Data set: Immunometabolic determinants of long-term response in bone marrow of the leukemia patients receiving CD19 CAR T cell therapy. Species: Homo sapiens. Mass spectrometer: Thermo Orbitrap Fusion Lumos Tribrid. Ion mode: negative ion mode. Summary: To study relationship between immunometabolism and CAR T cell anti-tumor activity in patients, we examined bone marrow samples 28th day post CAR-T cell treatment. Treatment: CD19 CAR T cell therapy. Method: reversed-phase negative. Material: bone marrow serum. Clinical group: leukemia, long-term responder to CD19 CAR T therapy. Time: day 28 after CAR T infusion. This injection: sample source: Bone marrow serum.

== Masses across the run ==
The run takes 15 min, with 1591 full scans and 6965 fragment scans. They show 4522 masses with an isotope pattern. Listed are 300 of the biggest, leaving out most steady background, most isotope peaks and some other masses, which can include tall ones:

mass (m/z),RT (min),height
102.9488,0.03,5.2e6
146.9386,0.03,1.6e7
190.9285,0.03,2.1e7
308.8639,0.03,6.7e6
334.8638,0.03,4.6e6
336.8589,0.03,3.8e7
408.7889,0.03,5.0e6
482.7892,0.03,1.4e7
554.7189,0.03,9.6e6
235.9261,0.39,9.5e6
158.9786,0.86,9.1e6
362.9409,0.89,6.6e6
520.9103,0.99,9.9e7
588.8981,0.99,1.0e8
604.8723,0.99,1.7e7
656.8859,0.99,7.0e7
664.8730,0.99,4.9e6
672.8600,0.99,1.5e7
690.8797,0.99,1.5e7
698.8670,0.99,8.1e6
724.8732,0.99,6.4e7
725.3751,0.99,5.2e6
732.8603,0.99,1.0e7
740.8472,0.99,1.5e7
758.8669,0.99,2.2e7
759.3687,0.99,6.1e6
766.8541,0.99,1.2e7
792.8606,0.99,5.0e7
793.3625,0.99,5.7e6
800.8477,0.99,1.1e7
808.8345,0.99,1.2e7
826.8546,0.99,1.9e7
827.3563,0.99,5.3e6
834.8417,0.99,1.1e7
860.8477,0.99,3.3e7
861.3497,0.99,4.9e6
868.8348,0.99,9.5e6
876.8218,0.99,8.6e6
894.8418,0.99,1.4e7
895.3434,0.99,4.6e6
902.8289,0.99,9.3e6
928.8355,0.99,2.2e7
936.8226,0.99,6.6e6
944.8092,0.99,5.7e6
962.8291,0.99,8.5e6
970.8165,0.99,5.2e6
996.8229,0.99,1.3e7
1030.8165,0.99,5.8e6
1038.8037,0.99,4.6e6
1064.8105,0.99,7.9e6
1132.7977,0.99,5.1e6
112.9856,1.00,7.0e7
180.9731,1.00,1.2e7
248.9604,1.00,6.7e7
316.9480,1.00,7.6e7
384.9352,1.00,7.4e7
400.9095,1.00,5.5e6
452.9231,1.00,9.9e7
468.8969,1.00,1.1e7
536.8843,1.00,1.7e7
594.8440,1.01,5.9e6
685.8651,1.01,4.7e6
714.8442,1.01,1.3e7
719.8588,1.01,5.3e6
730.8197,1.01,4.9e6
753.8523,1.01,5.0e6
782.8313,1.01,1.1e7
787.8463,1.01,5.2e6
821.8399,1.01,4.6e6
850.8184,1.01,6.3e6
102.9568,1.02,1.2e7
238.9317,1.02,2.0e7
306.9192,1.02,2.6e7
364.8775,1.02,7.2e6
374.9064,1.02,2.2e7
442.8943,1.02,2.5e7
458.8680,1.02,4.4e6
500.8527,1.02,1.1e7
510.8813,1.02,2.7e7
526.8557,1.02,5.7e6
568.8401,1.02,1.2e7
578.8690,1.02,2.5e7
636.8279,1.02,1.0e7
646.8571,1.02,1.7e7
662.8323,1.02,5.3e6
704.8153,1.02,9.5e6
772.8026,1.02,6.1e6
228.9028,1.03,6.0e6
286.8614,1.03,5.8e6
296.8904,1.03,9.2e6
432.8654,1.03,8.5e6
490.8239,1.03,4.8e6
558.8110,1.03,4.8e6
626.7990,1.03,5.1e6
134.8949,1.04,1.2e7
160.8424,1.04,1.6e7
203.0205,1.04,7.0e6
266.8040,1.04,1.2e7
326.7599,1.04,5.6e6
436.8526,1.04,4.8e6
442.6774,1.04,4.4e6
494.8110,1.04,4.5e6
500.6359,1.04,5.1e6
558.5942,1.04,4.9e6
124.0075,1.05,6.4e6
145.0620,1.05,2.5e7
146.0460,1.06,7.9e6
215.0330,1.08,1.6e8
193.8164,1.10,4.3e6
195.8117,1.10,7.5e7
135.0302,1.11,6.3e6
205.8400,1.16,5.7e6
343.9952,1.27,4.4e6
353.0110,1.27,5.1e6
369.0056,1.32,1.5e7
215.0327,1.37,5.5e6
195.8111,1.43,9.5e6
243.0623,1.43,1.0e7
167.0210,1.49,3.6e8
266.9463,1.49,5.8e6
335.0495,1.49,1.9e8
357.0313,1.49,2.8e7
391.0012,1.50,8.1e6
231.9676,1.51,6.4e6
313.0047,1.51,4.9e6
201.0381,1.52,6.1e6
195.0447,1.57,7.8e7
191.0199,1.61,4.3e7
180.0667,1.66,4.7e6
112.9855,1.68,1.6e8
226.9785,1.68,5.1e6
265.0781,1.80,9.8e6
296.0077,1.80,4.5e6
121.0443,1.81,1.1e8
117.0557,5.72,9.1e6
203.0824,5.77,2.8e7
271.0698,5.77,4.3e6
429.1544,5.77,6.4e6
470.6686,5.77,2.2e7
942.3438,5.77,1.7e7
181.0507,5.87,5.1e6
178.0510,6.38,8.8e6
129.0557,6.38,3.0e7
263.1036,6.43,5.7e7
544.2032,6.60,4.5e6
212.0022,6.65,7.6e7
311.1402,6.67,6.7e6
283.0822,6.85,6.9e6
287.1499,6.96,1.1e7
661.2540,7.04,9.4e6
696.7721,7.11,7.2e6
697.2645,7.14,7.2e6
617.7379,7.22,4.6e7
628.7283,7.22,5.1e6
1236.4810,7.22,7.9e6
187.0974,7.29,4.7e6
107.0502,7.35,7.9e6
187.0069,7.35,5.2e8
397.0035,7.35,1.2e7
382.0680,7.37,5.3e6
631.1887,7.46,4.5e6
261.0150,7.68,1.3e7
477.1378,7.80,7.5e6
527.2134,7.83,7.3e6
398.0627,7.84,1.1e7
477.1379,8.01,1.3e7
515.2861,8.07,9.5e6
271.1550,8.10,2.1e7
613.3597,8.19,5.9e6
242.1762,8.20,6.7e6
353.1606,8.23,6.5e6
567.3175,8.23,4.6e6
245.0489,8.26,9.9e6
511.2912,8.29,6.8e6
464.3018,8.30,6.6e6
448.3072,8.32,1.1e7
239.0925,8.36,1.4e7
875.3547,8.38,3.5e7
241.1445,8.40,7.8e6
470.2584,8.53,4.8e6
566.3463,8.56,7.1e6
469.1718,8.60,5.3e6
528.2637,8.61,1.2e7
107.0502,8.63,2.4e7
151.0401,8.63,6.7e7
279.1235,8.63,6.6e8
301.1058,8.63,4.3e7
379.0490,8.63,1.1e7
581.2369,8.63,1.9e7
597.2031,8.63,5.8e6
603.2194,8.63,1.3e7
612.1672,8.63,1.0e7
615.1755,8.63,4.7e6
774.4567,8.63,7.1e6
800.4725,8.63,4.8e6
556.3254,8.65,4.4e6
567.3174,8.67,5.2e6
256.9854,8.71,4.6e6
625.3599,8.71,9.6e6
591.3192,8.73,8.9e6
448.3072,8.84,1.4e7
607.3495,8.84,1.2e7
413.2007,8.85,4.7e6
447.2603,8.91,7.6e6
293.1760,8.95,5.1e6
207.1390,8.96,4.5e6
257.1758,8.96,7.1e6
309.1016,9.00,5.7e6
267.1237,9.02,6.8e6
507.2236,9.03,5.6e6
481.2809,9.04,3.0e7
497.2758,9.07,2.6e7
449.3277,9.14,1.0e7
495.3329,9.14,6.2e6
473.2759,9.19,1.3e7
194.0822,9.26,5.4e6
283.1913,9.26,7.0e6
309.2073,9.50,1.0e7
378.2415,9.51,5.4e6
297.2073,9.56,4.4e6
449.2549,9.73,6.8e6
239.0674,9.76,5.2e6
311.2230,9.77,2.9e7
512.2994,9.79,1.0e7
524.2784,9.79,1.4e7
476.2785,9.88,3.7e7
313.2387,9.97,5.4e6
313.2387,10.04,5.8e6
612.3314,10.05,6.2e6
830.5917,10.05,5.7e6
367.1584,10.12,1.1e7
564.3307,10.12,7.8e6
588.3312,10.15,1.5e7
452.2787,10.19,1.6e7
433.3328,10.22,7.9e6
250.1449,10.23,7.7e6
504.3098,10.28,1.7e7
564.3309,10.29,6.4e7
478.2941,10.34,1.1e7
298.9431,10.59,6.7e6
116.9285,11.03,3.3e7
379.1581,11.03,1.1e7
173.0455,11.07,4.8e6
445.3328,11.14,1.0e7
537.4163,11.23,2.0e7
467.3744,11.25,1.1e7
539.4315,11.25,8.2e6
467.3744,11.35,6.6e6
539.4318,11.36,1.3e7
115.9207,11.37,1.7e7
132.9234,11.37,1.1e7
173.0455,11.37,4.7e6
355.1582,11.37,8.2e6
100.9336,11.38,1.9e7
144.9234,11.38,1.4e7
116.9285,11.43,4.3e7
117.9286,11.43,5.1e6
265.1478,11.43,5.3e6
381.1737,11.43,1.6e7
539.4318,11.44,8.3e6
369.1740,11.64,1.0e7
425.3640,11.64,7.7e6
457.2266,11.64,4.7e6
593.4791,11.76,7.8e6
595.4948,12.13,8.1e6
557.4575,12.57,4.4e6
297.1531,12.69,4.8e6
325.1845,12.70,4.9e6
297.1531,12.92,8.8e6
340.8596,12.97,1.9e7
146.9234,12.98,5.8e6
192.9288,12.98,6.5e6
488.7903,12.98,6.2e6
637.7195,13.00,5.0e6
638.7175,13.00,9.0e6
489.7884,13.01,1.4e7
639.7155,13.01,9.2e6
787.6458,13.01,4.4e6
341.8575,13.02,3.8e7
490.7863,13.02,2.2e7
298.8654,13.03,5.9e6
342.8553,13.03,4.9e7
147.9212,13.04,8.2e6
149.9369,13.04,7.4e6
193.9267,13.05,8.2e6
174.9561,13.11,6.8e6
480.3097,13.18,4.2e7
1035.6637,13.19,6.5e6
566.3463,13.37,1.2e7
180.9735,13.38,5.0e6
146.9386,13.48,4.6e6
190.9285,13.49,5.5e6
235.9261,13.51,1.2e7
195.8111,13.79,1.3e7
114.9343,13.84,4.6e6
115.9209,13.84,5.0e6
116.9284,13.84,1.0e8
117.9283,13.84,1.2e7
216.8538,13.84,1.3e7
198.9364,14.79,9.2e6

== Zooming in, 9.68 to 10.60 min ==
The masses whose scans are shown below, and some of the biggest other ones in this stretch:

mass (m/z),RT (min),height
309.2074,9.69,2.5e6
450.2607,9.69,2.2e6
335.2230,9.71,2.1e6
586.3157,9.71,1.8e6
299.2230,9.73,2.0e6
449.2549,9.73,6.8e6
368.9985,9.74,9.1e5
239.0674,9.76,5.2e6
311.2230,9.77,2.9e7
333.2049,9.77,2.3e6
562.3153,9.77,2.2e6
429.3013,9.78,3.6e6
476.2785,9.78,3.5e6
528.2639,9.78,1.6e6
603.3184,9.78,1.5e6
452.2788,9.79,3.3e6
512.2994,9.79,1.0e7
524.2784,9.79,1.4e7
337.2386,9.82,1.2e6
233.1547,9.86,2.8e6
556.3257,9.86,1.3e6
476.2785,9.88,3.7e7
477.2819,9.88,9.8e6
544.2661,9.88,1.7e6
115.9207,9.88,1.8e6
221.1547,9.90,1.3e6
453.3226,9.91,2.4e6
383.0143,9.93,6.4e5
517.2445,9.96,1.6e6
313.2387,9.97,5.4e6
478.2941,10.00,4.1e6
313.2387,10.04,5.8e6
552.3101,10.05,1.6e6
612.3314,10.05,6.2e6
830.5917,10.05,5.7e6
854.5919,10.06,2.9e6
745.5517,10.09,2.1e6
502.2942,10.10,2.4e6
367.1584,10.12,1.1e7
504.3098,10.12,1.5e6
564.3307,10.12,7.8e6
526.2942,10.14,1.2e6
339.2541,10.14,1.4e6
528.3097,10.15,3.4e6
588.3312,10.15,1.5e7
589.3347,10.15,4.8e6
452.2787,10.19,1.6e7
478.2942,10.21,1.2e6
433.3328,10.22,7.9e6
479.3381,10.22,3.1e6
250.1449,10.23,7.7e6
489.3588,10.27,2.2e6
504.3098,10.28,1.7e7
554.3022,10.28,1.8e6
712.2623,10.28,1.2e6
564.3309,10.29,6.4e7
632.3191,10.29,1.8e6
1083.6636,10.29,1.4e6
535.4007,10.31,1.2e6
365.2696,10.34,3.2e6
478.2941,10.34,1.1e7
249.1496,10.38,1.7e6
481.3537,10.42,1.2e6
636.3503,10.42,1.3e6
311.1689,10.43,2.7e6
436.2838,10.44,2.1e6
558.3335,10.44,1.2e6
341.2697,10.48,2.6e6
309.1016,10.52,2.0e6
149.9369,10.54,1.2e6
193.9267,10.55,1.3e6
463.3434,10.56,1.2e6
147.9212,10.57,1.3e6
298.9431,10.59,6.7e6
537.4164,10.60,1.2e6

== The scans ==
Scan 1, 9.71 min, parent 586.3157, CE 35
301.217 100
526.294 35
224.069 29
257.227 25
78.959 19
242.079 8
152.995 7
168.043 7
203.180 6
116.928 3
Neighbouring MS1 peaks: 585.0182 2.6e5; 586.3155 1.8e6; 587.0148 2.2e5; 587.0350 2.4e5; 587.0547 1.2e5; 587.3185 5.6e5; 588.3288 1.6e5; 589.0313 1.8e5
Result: Level 3: LPC 20:5 | C28H48NO7P | [M+HCOO]-.
Peak formulas, by exact mass:
78.959 = O3P-
152.995 = C3H6O5P-
168.043 = C4H11NO4P-
203.180 = C15H23-
224.069 = C7H15NO5P-
242.079 = C7H17NO6P-
257.227 = C19H29-

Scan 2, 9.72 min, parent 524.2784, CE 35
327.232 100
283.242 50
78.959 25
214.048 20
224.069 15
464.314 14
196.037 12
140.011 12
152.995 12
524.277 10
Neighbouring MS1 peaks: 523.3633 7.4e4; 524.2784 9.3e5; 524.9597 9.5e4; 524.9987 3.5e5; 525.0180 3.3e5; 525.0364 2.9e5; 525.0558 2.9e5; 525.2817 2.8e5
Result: C27H43NO7P-; most likely C27H44NO7P as [M-H]-. No structure assigned. Class: Glycerophospholipids. The spectrum may be mixed.
Peak formulas, by exact mass:
78.959 = O3P-
140.011 = C2H7NO4P-
152.995 = C3H6O5P-
196.037 = C5H11NO5P-
214.048 = C5H13NO6P-
224.069 = C7H15NO5P-
283.242 = C21H31-
524.277 = precursor

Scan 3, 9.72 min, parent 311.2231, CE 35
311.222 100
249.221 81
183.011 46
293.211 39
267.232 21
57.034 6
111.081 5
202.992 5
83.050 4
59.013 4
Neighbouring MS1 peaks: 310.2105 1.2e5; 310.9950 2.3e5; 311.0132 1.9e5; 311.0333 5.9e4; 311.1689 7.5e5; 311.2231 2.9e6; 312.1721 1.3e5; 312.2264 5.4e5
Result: Tentatively the lipid FA 18:2;O2 (C18H32O4, [M-H]-).
Peak formulas, by exact mass:
57.034 = C3H5O-
59.013 = C2H3O2-
83.050 = C5H7O-
111.081 = C7H11O-
249.221 = C17H29O- loss of CH2O3
267.232 = C17H31O2- loss of CO2
293.211 = C18H29O3- loss of H2O
311.222 = precursor

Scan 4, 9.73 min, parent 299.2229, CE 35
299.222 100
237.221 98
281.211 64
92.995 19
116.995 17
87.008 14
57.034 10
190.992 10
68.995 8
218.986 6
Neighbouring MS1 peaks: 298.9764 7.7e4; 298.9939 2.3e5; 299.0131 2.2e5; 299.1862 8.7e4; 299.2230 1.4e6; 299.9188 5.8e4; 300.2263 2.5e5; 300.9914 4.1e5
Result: C17H31O4-; most likely C17H32O4 as [M-H]-. No structure assigned. Class: Fatty Acyls.
Peak formulas, by exact mass:
57.034 = C3H5O-
87.008 = C3H3O3-
237.221 = C16H29O- loss of CH2O3
281.211 = C17H29O3- loss of H2O
299.222 = precursor

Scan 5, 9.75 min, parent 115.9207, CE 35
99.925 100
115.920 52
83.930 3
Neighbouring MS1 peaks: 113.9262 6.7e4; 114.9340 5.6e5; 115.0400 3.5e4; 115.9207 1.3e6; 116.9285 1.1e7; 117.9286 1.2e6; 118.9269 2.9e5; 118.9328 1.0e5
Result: Reads as inorganic or metal-containing ion. A better scan would help confirm this.

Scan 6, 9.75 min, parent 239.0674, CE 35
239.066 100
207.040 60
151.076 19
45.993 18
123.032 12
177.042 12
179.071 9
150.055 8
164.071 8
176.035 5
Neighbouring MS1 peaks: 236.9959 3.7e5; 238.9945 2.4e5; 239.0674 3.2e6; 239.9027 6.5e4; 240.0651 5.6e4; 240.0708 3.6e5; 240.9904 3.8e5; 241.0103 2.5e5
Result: Composition C10H11N2O5-; not identified further. Class: Phenols.
Peak formulas, by exact mass:
123.032 = C6H5NO2-•
150.055 = C8H8NO2- loss of C2H3NO3
151.076 = C9H11O2- loss of CN2O3
164.071 = C9H10NO2- loss of CHNO3
176.035 = C9H6NO3- loss of CH5NO2
177.042 = C9H7NO3-•
207.040 = C9H7N2O4- loss of CH4O
239.066 = precursor

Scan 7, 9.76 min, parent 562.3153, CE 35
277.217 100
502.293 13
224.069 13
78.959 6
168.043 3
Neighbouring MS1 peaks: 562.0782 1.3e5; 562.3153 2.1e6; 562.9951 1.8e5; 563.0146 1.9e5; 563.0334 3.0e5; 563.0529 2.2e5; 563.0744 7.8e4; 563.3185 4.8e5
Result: [M+HCOO]- of LPC 18:3, C26H48NO7P (rule-based lipid annotation).
Peak formulas, by exact mass:
78.959 = O3P-
224.069 = C7H15NO5P-
277.217 = C18H29O2-

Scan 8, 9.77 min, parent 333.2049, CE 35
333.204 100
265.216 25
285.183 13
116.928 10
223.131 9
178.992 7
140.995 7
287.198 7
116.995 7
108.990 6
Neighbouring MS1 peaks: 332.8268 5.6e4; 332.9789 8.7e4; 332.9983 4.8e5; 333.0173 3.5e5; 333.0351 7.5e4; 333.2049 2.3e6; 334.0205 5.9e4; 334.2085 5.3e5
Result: Comes out with scan 3, and the two masses fit one molecule, C18H32O4, as [M-H]- there and [M+Na-2H]- here. That would make the ion C18H30NaO4-.
Peak formulas, by exact mass:
108.990 = C3H2NaO3-
223.131 = C11H20NaO3- loss of C7H10O
265.216 = C17H29O2- loss of CHNaO2
285.183 = C17H26NaO2- loss of CH4O2
287.198 = C17H28NaO2- loss of CH2O2
333.204 = precursor

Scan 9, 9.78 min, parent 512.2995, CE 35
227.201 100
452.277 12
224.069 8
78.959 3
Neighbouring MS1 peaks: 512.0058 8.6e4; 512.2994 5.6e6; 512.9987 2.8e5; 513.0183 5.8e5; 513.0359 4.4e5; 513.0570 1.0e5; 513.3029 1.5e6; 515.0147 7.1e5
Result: LPC 14:0, C22H46NO7P, [M+HCOO]-; lysophosphatidylcholine by its class-specific fragments. The spectrum gives chain length, not branching or attachment site.
Peak formulas, by exact mass:
224.069 = C7H15NO5P-
227.201 = C14H27O2-
452.277 = C21H43NO7P- loss of C2H4O2

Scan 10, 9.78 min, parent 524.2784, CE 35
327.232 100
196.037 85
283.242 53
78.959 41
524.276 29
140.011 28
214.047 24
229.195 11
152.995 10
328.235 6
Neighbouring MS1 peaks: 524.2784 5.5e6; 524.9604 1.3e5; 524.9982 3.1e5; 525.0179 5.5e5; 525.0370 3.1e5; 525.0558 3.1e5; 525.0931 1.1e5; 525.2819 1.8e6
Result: Level 3: LPE 22:6 | C27H44NO7P | [M-H]-. Double-bond position and branching are not determined.
Peak formulas, by exact mass:
78.959 = O3P-
140.011 = C2H7NO4P-
152.995 = C3H6O5P-
196.037 = C5H11NO5P-
214.047 = C5H13NO6P-
229.195 = C17H25-
283.242 = C21H31-
327.232 = C22H31O2- loss of C5H12NO5P
524.276 = precursor

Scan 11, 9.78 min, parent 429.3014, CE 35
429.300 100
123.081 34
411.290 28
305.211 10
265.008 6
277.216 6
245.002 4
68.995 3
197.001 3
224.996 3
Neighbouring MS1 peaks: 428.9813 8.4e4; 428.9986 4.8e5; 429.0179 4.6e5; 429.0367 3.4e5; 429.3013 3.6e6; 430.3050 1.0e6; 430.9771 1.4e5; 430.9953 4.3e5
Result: Composition C27H41O4-; not identified further. Class: Steroids and steroid derivatives.
Peak formulas, by exact mass:
123.081 = C8H11O-
277.216 = C18H29O2- loss of C9H12O2
305.211 = C19H29O3- loss of C8H12O
429.300 = precursor

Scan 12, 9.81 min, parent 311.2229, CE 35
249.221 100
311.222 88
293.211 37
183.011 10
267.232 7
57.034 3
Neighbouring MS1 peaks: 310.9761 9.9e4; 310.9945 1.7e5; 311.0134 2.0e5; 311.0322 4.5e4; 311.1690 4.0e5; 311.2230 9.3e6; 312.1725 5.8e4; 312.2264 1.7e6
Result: Probably FA 18:2;O2, C18H32O4, as [M-H]-.
Peak formulas, by exact mass:
249.221 = C17H29O- loss of CH2O3
267.232 = C17H31O2- loss of CO2
293.211 = C18H29O3- loss of H2O
311.222 = precursor

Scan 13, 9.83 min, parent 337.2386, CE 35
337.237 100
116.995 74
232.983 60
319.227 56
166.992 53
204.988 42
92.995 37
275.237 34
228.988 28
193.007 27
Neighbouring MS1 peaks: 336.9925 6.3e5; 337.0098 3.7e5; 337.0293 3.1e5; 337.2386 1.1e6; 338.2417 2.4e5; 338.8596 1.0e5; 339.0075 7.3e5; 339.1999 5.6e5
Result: C20H33O4-; most likely C20H34O4 as [M-H]-. No structure assigned. Some main peaks are unassigned, so the spectrum may be mixed. The spectrum may be mixed.

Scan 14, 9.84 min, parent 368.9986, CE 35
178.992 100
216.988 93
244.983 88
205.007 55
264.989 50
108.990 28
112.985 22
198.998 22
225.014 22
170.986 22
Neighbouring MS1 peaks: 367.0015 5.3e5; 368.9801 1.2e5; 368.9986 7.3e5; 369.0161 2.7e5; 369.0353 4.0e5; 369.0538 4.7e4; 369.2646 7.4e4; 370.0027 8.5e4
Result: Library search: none. Formula: undetermined. The spectrum may be mixed.

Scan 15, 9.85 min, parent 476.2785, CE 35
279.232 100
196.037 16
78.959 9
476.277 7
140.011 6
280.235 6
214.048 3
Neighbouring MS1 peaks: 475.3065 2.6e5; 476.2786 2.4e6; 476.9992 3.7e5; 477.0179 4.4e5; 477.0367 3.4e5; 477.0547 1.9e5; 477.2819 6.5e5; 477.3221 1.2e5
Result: lysophosphatidylethanolamine; LPE 18:2; C23H44NO7P; [M-H]-. Double-bond position and branching are not determined.
Peak formulas, by exact mass:
78.959 = O3P-
140.011 = C2H7NO4P-
196.037 = C5H11NO5P-
279.232 = C18H31O2- loss of C5H12NO5P
476.277 = precursor

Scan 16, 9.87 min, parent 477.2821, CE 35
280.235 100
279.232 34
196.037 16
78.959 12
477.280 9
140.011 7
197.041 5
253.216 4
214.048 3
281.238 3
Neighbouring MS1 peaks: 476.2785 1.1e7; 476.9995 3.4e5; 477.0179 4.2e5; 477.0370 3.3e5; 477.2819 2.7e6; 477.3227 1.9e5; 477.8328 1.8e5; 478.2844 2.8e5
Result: Composition C23H43NO7P-; not identified further. The selected precursor is its M+1 isotope peak.

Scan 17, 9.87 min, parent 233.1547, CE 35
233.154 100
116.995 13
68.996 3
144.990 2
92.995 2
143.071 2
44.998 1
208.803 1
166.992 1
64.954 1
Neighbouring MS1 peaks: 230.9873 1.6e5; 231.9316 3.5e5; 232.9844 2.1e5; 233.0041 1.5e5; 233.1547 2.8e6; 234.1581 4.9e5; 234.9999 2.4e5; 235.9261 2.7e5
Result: Ion formula probably C15H21O2-.

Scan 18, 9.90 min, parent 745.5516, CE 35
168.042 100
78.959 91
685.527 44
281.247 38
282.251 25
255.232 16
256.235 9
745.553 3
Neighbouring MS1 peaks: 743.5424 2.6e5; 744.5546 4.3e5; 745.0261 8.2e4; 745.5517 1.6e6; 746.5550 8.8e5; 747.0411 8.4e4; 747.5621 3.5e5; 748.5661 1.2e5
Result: Lipid: SM 34:2;O2 (C39H77N2O6P, [M+HCOO]-).
Peak formulas, by exact mass:
78.959 = O3P-
168.042 = C4H11NO4P-
255.232 = C16H31O2-
281.247 = C18H33O2-
685.527 = C38H74N2O6P- loss of C2H4O2
745.553 = precursor

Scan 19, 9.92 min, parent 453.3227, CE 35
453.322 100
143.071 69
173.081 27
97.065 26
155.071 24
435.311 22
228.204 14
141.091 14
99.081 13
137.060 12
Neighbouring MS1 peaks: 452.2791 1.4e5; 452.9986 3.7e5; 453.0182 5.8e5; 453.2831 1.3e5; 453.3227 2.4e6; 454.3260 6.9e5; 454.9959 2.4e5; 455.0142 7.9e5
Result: C26H45O6-; most likely C26H46O6 as [M-H]-. No structure assigned.
Peak formulas, by exact mass:
97.065 = C6H9O-
99.081 = C6H11O-
137.060 = C8H9O2-
141.091 = C8H13O2-
143.071 = C7H11O3-
155.071 = C8H11O3-
173.081 = C8H13O4-
453.322 = precursor

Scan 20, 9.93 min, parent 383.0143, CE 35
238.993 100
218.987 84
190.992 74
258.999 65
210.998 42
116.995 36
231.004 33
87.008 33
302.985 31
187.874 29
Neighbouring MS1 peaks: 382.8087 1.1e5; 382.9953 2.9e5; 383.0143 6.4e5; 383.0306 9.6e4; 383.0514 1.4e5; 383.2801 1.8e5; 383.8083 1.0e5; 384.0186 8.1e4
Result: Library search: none. Formula: undetermined. The spectrum may be mixed.

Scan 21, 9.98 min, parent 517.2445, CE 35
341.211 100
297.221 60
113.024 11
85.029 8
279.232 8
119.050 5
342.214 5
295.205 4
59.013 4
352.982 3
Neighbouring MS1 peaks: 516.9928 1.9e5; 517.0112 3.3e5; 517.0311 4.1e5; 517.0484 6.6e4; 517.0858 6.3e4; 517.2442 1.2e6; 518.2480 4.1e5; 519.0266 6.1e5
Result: C28H37O9-; most likely C28H38O9 as [M-H]-. No structure assigned.
Peak formulas, by exact mass:
85.029 = C4H5O2-
113.024 = C5H5O3-
119.050 = C8H7O-
279.232 = C18H31O2-
295.205 = C21H27O-
297.221 = C21H29O-
341.211 = C22H29O3- loss of C6H8O6

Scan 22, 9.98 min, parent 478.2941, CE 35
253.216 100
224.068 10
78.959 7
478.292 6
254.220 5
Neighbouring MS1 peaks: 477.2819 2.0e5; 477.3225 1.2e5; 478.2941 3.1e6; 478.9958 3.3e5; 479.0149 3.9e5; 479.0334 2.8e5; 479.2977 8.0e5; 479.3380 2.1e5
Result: C23H45NO7P-; most likely C23H46NO7P as [M-H]-. No structure assigned. Class: Glycerophospholipids.
Chance of each structure for C23H46NO7P [M-H]-:
CCCCCCC=CCCCCCCCC(=O)OCC(O)COP(=O)(O)OCCN(C)C (in silico) 15%
something else 85%
Peak formulas, by exact mass:
78.959 = O3P-
224.068 = C7H15NO5P-
253.216 = C16H29O2-
478.292 = precursor

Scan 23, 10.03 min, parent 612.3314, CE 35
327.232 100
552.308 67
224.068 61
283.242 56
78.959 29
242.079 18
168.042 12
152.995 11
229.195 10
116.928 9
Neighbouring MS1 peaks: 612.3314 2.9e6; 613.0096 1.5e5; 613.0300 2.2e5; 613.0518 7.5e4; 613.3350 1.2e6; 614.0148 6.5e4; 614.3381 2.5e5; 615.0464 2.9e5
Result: Lipid: LPC 22:6 (C30H50NO7P, [M+HCOO]-).
Peak formulas, by exact mass:
78.959 = O3P-
152.995 = C3H6O5P-
168.042 = C4H11NO4P-
224.068 = C7H15NO5P-
229.195 = C17H25-
242.079 = C7H17NO6P-
283.242 = C21H31-
327.232 = C22H31O2-
552.308 = C29H47NO7P- loss of C2H4O2

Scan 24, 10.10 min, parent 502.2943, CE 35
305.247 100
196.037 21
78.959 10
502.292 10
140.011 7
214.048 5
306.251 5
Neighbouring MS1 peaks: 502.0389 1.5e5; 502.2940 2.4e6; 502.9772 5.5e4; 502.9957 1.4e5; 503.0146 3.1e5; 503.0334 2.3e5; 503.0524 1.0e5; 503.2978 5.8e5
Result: Lipid: LPE 20:3 (C25H46NO7P, [M-H]-).
Peak formulas, by exact mass:
78.959 = O3P-
140.011 = C2H7NO4P-
196.037 = C5H11NO5P-
214.048 = C5H13NO6P-
305.247 = C20H33O2- loss of C5H12NO5P
502.292 = precursor

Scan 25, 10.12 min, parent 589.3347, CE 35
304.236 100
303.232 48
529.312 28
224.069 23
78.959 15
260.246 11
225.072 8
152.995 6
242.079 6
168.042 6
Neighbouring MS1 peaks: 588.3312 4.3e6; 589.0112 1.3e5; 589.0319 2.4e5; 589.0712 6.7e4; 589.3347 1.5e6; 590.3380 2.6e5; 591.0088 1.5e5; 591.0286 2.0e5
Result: Composition C29H51NO9P-; not identified further. The selected precursor is its M+1 isotope peak.

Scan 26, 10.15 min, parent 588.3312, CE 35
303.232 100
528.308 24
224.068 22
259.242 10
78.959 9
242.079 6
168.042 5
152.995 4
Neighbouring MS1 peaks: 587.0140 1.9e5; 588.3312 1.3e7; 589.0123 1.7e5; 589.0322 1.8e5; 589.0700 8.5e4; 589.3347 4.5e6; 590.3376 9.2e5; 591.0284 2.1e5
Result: LPC 20:4, C28H50NO7P, [M+HCOO]-; lysophosphatidylcholine by its class-specific fragments.
Peak formulas, by exact mass:
78.959 = O3P-
152.995 = C3H6O5P-
168.042 = C4H11NO4P-
224.068 = C7H15NO5P-
242.079 = C7H17NO6P-
259.242 = C19H31-
303.232 = C20H31O2-
528.308 = C27H47NO7P- loss of C2H4O2

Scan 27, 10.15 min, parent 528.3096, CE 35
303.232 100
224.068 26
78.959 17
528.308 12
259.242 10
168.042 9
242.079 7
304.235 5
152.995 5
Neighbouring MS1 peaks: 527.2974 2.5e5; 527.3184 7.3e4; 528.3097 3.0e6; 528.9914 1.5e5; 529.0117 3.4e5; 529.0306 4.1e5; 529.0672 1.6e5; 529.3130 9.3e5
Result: Appears at about the same time as scan 26, whose fragments include this mass, so it may be a piece broken off in the ion source. Going by this scan only: Composition C27H47NO7P-; not identified further. Class: Glycerophospholipids.
Peak formulas, by exact mass:
78.959 = O3P-
152.995 = C3H6O5P-
168.042 = C4H11NO4P-
224.068 = C7H15NO5P-
242.079 = C7H17NO6P-
259.242 = C19H31-
303.232 = C20H31O2-
528.308 = precursor

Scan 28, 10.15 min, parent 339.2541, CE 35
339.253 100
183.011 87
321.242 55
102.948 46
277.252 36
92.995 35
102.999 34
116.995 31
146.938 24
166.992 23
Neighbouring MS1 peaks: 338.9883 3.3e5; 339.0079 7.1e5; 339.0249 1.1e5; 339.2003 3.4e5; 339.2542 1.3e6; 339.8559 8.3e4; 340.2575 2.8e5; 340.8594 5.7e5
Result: Composition C20H35O4-; not identified further. Some main peaks are unassigned, so the spectrum may be mixed. The spectrum may be mixed.

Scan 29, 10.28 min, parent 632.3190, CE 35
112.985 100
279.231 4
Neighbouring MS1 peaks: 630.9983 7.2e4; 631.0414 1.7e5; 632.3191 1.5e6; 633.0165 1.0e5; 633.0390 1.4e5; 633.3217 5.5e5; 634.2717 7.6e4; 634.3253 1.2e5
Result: Composition C28H52NNaO11P-; not identified further. Another ion of the same compound would help confirm this.
Peak formulas, by exact mass:
112.985 = C2H2NaO4-
279.231 = C18H31O2-

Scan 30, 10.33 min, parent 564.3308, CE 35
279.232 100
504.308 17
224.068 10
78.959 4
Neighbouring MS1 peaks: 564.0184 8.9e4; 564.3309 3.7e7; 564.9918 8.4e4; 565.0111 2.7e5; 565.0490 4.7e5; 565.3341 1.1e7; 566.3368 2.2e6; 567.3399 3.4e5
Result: Lipid: LPC 18:2 (C26H50NO7P, [M+HCOO]-).
Peak formulas, by exact mass:
78.959 = O3P-
224.068 = C7H15NO5P-
279.232 = C18H31O2-
504.308 = C25H47NO7P- loss of C2H4O2

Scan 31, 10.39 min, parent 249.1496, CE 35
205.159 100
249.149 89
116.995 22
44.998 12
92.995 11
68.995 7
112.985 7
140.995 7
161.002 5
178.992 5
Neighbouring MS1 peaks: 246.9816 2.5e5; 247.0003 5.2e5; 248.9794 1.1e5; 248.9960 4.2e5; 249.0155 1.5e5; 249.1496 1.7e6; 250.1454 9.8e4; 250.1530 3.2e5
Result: C15H21O3-; most likely C15H22O3 as [M-H]-. No structure assigned.
Peak formulas, by exact mass:
44.998 = CHO2-
205.159 = C14H21O- loss of CO2
249.149 = precursor

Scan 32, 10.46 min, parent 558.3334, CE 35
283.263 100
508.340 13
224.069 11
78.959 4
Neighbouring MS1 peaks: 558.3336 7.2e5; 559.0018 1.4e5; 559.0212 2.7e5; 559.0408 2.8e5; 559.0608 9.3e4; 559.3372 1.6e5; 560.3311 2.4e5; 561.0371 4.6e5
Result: Probably LPC 18:0, C26H54NO7P, as [M+Cl]-. The spectrum may be mixed.
Peak formulas, by exact mass:
283.263 = C18H35O2-

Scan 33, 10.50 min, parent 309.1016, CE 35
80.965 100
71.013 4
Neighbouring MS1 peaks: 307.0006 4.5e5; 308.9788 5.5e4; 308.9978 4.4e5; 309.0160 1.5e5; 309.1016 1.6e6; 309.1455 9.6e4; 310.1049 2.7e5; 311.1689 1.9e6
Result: C12H21O7S-; most likely C12H22O7S as [M-H]-. No structure assigned. Class: Fatty Acyls.
Peak formulas, by exact mass:
80.965 = HO3S-

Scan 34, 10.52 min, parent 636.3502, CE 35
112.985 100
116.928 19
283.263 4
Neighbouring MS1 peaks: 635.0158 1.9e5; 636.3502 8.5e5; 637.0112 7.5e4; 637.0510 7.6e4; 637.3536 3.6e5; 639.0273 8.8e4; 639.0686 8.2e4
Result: Comes out with scan 32, and the two masses fit one molecule, C26H54NO7P, as [M+Cl]- there and [M+CF3COO]- here. From this scan alone: Ion formula probably C30H55NO11P-. Another ion of the same compound would help confirm this. Some main peaks are unassigned, so the spectrum may be mixed.

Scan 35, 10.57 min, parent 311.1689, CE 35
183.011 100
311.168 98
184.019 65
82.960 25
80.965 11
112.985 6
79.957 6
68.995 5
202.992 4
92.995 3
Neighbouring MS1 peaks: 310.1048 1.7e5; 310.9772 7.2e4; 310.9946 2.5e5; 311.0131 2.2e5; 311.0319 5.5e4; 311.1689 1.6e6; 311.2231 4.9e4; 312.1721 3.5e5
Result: C17H27O3S-; most likely C17H28O3S as [M-H]-. No structure assigned. Class: Benzene and substituted derivatives.
Chance of each structure for C17H28O3S [M-H]-:
4-undecan-2-ylbenzenesulfonic acid, CCCCCCCCCC(C)c1ccc(S(=O)(=O)O)cc1 13%
CCCCCCCCCC(C)c1cccc(S(=O)(=O)O)c1 (in silico) 12%
4-undecylbenzenesulfonic acid, CCCCCCCCCCCc1ccc(S(=O)(=O)O)cc1 3%
something else 72%
Peak formulas, by exact mass:
80.965 = HO3S-
183.011 = C8H7O3S- loss of C9H20
184.019 = C8H8O3S-•
311.168 = precursor

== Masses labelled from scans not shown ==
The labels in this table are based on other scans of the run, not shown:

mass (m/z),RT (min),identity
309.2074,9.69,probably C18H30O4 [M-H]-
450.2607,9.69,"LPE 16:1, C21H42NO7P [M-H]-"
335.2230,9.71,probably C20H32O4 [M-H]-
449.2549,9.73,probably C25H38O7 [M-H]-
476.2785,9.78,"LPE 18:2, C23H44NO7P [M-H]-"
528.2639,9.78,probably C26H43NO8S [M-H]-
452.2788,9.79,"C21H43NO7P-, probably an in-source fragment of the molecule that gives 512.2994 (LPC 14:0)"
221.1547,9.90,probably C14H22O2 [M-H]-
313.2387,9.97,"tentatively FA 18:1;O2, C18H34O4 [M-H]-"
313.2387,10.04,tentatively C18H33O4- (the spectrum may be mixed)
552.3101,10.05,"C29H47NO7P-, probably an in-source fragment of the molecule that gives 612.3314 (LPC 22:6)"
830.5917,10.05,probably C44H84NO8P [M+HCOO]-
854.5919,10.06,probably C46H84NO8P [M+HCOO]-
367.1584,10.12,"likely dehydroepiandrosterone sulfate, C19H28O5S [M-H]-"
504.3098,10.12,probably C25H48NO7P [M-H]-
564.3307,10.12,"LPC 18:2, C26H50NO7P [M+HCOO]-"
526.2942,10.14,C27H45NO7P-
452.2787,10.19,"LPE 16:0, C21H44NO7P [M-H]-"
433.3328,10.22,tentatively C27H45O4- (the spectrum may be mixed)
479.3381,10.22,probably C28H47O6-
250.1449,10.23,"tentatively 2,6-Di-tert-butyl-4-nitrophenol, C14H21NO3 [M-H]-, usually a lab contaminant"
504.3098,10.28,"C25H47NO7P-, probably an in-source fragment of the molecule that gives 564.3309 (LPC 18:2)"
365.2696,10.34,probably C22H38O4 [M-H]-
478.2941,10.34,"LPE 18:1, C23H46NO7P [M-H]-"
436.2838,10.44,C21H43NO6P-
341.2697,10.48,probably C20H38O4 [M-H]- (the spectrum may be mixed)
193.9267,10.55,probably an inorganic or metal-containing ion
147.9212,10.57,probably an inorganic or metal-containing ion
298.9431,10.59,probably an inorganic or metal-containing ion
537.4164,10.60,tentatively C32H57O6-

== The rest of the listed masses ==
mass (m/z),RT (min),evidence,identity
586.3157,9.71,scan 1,"LPC 20:5, C28H48NO7P [M+HCOO]-"
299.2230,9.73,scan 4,probably C17H32O4 [M-H]-
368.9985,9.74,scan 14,unknown
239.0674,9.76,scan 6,C10H11N2O5-
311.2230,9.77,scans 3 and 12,"likely FA 18:2;O2, C18H32O4 [M-H]-"
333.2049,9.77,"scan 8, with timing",probably [M+Na-2H]- of the molecule that gives 311.2230 (likely FA 18:2;O2)
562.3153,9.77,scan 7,"LPC 18:3, C26H48NO7P [M+HCOO]-"
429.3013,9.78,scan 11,C27H41O4-
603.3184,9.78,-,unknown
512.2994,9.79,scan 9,"LPC 14:0, C22H46NO7P [M+HCOO]-"
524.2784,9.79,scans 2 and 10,"LPE 22:6, C27H44NO7P [M-H]-"
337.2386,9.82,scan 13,probably C20H34O4 [M-H]- (the spectrum may be mixed)
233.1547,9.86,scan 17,tentatively C15H21O2-
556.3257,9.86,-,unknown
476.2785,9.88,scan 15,"LPE 18:2, C23H44NO7P [M-H]-"
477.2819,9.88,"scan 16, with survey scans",probably an isotope peak of 476.2785
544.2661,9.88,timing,probably [M-H+HCOONa]- of the molecule that gives 476.2785 (LPE 18:2)
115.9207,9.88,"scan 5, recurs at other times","probably an inorganic or metal-containing ion (perhaps background, or a peak's tail)"
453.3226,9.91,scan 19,probably C26H46O6 [M-H]-
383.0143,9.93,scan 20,unknown
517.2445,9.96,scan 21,probably C28H38O9 [M-H]-
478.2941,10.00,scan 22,probably C23H46NO7P [M-H]-
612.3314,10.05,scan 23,"LPC 22:6, C30H50NO7P [M+HCOO]-"
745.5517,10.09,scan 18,"SM 34:2;O2, C39H77N2O6P [M+HCOO]-"
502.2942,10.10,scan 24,"LPE 20:3, C25H46NO7P [M-H]-"
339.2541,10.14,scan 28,probably C20H35O4- (the spectrum may be mixed)
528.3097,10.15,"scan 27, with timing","C27H47NO7P-, probably an in-source fragment of the molecule that gives 588.3312 (LPC 20:4)"
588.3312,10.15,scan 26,"LPC 20:4, C28H50NO7P [M+HCOO]-"
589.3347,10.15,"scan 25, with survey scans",probably an isotope peak of 588.3312
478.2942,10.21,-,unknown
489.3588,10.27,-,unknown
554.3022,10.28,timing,probably [M+Cl]- of the molecule that gives 564.3309 (LPC 18:2)
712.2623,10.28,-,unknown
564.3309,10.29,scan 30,"LPC 18:2, C26H50NO7P [M+HCOO]-"
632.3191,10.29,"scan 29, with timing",probably [M+HCOO+HCOONa]- of the molecule that gives 564.3309 (LPC 18:2)
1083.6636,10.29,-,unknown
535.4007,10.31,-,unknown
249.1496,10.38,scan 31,probably C15H22O3 [M-H]-
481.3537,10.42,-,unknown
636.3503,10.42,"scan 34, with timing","tentatively C30H55NO11P- (the spectrum may be mixed), though it may just be [M+CF3COO]- of the molecule that gives 558.3335 (likely LPC 18:0)"
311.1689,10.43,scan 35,probably C17H28O3S [M-H]-
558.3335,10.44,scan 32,"likely LPC 18:0, C26H54NO7P [M+Cl]- (the spectrum may be mixed)"
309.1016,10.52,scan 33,probably C12H22O7S [M-H]-
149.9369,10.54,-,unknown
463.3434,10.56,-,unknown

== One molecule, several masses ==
- At 9.77 min, 2 masses probably come from one molecule, likely FA 18:2;O2 (C18H32O4): 311.2230 [M-H]- and 333.2049 [M+Na-2H]-.
- At 9.79 min, 2 masses probably come from one molecule, LPC 14:0 (C22H46NO7P): 512.2994 [M+HCOO]- and 452.2788 fragment.
- At 9.88 min, 2 masses probably come from one molecule, LPE 18:2 (C23H44NO7P): 476.2785 [M-H]- and 544.2661 [M-H+HCOONa]-.
- At 10.05 min, 2 masses probably come from one molecule, LPC 22:6 (C30H50NO7P): 612.3314 [M+HCOO]- and 552.3101 fragment.
- At 10.15 min, 2 masses probably come from one molecule, LPC 20:4 (C28H50NO7P): 588.3312 [M+HCOO]- and 528.3097 fragment.
- At 10.29 min, 4 masses probably come from one molecule, LPC 18:2 (C26H50NO7P): 564.3309 [M+HCOO]-, 554.3022 [M+Cl]-, 632.3191 [M+HCOO+HCOONa]- and 504.3098 fragment.